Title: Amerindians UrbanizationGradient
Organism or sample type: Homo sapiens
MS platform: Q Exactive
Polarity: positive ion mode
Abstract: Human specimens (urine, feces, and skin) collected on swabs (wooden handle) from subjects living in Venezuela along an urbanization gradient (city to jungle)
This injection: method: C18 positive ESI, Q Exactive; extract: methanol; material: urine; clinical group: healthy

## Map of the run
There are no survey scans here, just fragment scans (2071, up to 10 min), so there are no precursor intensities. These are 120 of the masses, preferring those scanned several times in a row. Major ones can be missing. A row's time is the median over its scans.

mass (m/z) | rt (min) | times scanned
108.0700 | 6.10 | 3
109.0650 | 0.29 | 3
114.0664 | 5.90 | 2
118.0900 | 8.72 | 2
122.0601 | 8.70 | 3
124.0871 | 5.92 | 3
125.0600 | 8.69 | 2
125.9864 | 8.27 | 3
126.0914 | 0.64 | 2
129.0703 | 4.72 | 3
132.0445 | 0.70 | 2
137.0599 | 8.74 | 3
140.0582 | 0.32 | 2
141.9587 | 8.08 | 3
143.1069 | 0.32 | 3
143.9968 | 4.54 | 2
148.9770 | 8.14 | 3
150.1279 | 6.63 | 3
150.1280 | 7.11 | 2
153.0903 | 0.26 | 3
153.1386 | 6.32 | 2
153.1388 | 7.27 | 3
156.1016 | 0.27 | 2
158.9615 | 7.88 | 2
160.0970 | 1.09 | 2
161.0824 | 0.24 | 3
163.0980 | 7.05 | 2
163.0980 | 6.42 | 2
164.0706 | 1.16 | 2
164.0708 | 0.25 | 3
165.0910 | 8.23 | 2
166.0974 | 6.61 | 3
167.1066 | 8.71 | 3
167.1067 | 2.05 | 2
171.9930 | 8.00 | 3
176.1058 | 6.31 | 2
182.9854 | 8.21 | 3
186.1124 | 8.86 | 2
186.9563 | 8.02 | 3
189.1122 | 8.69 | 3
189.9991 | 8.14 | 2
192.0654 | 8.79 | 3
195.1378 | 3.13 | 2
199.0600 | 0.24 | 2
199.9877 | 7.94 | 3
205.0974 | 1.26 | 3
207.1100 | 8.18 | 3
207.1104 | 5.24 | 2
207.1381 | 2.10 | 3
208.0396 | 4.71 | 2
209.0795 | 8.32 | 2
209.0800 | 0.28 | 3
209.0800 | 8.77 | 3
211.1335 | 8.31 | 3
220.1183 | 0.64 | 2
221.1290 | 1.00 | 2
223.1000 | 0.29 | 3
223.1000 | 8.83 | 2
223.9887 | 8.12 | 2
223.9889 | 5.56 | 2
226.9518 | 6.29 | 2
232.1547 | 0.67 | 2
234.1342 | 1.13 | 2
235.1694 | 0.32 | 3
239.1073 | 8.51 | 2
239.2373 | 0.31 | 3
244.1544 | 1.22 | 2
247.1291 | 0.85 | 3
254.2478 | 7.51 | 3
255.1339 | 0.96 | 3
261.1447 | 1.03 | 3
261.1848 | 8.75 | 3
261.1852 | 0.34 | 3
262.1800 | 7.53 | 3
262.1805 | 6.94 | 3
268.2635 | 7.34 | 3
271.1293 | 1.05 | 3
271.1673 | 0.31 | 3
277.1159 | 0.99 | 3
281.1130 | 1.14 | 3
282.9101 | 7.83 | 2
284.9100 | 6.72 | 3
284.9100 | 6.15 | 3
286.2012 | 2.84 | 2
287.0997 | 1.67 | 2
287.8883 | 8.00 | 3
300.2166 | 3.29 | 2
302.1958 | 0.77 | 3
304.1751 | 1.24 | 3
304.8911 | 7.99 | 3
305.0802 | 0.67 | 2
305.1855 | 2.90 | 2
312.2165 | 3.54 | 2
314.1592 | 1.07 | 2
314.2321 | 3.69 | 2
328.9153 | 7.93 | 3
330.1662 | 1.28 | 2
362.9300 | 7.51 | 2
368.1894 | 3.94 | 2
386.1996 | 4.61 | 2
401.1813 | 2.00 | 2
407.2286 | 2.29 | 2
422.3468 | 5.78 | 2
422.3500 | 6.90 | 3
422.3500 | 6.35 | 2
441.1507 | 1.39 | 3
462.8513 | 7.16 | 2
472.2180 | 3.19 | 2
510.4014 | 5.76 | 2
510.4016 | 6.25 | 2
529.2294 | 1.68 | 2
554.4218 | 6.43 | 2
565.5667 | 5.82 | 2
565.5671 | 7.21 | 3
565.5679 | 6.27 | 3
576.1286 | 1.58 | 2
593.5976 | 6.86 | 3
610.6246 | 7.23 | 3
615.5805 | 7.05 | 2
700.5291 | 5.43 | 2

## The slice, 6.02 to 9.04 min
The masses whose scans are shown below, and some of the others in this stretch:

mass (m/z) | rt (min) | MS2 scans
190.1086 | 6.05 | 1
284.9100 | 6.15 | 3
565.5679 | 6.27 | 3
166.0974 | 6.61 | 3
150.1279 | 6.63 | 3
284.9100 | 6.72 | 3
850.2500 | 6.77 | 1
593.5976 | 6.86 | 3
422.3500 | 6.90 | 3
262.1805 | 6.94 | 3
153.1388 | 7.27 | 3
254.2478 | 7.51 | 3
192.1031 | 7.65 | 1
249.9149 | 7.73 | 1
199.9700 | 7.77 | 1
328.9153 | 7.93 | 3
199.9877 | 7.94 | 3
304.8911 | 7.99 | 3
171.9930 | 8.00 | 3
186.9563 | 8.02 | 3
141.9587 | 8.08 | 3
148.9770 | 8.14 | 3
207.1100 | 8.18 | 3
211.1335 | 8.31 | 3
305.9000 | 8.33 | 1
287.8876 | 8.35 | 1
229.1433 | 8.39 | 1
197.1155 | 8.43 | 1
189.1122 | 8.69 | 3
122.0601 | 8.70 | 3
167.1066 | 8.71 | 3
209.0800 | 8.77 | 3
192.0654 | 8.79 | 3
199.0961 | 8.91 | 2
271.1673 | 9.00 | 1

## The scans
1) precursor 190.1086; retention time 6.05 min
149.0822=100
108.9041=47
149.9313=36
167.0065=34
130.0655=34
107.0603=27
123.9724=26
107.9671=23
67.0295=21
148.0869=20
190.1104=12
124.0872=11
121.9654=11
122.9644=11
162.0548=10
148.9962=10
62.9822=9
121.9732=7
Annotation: Ion formula C9H12N5+; adduct and structure open. A better scan would help confirm this.

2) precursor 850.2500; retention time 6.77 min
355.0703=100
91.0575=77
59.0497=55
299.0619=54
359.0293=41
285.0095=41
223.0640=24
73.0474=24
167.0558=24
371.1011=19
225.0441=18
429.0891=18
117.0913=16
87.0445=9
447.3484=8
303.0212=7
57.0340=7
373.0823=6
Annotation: Likely siloxane background ion.

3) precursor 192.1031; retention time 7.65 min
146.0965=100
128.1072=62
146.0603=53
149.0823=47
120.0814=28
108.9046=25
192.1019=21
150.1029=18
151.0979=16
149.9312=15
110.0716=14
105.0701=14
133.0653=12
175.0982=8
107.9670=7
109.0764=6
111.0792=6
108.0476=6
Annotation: Best ion formula, uncertain: C11H14NO2+. This spectrum alone may not be enough to confirm it.
Annotated peaks: 192.1019 C11H14NO2+ (precursor) | 146.0965 C10H12N+ loss of CH2O2 | 146.0603 C9H8NO+ loss of C2H6O | 133.0653 C9H9O+ loss of C2H5NO | 120.0814 C8H10N+ loss of C3H4O2 | 105.0701 C8H9+ loss of C3H5NO2

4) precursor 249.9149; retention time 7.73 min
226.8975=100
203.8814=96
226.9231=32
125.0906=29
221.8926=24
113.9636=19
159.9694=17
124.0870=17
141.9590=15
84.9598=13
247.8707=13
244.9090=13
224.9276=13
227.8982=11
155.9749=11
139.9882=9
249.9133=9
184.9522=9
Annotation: Likely inorganic or metal-containing ion.

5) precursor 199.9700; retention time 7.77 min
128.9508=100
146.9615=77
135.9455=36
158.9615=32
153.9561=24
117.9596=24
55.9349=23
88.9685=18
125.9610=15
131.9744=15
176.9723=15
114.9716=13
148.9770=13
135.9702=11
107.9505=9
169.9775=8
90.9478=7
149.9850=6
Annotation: Likely inorganic or metal-containing ion.

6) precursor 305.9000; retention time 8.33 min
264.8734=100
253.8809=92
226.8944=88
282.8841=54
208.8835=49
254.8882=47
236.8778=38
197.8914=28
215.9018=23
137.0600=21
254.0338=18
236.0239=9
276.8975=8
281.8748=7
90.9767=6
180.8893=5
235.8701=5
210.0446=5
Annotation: Likely inorganic or metal-containing ion.

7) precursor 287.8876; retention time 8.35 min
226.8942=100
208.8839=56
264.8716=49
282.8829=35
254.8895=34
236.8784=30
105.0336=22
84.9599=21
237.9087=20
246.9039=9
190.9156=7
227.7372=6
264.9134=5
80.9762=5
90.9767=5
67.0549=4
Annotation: Likely inorganic or metal-containing ion.

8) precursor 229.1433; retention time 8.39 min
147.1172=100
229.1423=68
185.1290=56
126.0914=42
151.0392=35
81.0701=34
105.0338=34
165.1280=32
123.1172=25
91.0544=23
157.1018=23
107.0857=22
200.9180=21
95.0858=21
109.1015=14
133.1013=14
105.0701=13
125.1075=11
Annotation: A weak lead: FA 12:2;O2, C12H20O4, [M+H]+.
Annotated peaks: 229.1423 C12H21O4+ (precursor) | 165.1280 C11H17O+ loss of CH2O2 + H2O | 157.1018 C12H13+ | 147.1172 C11H15+ | 133.1013 C10H13+ | 123.1172 C9H15+ loss of C3H6O4 | 109.1015 C8H13+ loss of C4H8O4 | 107.0857 C8H11+ loss of C4H10O4 | 105.0701 C8H9+ | 105.0338 C7H5O+ | 95.0858 C7H11+ loss of C5H10O4 | 91.0544 C7H7+ | 81.0701 C6H9+ loss of C6H12O4

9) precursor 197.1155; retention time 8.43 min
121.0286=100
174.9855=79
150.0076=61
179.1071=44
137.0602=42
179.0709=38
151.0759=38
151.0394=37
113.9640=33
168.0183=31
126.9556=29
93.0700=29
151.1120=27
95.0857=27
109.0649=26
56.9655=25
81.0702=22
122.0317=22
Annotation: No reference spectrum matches. No confident formula. Small ions: 95.0857 C7H11+, 93.0700 C7H9+.

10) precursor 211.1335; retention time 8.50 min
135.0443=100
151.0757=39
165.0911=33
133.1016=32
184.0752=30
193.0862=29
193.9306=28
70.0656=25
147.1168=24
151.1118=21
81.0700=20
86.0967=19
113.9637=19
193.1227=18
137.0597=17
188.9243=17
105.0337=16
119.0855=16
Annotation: Appears at about the same time as scan 8, and together they fit one molecule, C12H20O4, as [M+H]+ there and [M+H-H2O]+ here. Without that clue: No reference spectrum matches. No confident formula. Precursor loses H2O to 193.1227, C2H6O to 165.0911, C2H4O2 to 151.1118, CH2O2 + H2O to 147.1168. Small ions: 147.1168 C11H15+, 133.1016 C10H13+, 119.0855 C9H11+, 86.0967 C5H12N+, 81.0700 C6H9+.

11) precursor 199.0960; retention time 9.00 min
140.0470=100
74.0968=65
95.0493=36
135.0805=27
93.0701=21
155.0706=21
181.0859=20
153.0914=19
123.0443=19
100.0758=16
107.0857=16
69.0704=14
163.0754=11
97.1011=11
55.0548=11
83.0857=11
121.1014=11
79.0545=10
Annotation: Ion C10H15O4+, likely [M+H]+ of C10H14O4; structure open.
Annotated peaks: 181.0859 C10H13O3+ loss of H2O | 163.0754 C10H11O2+ loss of 2 H2O | 155.0706 C8H11O3+ loss of C2H4O | 153.0914 C9H13O2+ loss of CH2O2 | 140.0470 C7H8O3+• | 135.0805 C9H11O+ loss of CH2O2 + H2O | 123.0443 C7H7O2+ loss of C3H8O2 | 121.1014 C9H13+ loss of CH2O4 | 107.0857 C8H11+ loss of C2H4O4 | 97.1011 C7H13+ loss of C3H2O4 | 95.0493 C6H7O+ loss of C4H8O3 | 93.0701 C7H9+ loss of C3H6O4 | 83.0857 C6H11+ loss of C4H4O4 | 79.0545 C6H7+ loss of C4H8O4 | 69.0704 C5H9+ loss of C5H6O4 | 55.0548 C4H7+ loss of C6H8O4

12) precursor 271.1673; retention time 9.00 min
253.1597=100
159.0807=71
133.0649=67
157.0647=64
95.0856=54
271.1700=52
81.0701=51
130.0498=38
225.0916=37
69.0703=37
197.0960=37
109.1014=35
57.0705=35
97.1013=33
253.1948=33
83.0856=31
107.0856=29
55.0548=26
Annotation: Best ion formula, uncertain: C18H23O2+.
Annotated peaks: 271.1700 C18H23O2+ (precursor) | 253.1597 C18H21O+ loss of H2O | 197.0960 C14H13O+ loss of C4H10O | 159.0807 C11H11O+ loss of C7H12O | 157.0647 C11H9O+ loss of C7H14O | 133.0649 C9H9O+ loss of C9H14O | 109.1014 C8H13+ loss of C10H10O2 | 107.0856 C8H11+ loss of C10H12O2 | 97.1013 C7H13+ loss of C11H10O2 | 95.0856 C7H11+ loss of C11H12O2 | 83.0856 C6H11+ loss of C12H12O2 | 81.0701 C6H9+ loss of C12H14O2 | 69.0703 C5H9+ | 57.0705 C4H9+ | 55.0548 C4H7+

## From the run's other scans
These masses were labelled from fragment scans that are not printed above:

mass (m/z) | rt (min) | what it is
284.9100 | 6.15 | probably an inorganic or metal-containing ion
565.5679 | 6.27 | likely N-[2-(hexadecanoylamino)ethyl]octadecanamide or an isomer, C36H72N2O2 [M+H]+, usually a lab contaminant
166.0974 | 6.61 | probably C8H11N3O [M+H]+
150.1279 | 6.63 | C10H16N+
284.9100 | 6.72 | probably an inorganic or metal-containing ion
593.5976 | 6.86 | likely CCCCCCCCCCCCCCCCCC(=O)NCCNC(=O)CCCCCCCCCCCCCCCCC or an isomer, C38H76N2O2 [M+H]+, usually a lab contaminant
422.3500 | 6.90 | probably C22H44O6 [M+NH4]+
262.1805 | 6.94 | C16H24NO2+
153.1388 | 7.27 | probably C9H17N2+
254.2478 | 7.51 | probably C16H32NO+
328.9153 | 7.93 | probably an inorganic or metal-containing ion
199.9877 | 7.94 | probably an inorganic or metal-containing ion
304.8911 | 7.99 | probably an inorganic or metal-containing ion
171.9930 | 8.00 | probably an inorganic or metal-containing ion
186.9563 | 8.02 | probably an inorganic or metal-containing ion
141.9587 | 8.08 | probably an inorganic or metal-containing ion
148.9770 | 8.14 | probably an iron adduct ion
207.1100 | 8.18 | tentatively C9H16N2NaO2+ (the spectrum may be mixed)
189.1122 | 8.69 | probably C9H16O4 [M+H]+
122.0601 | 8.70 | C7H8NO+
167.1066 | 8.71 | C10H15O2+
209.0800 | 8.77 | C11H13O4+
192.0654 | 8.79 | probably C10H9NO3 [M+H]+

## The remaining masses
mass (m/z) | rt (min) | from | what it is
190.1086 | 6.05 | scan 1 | probably C9H12N5+
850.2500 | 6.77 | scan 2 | probably a siloxane background ion
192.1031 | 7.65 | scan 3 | tentatively C11H14NO2+
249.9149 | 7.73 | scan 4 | probably an inorganic or metal-containing ion
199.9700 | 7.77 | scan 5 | probably an inorganic or metal-containing ion
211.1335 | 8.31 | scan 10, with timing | probably [M+H-H2O]+ of the molecule that gives 229.1433 (tentatively FA 12:2;O2)
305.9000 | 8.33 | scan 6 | probably an inorganic or metal-containing ion
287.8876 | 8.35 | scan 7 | probably an inorganic or metal-containing ion
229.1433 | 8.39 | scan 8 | tentatively FA 12:2;O2, C12H20O4 [M+H]+
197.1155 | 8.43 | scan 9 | unlabelled
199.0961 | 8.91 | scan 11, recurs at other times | probably C10H14O4 [M+H]+ (perhaps background, or a peak's tail)
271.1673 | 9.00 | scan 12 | tentatively C18H23O2+

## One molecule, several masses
- At 8.39 min, 2 masses probably come from one molecule, tentatively FA 12:2;O2 (C12H20O4): 229.1433 [M+H]+ and 211.1335 [M+H-H2O]+.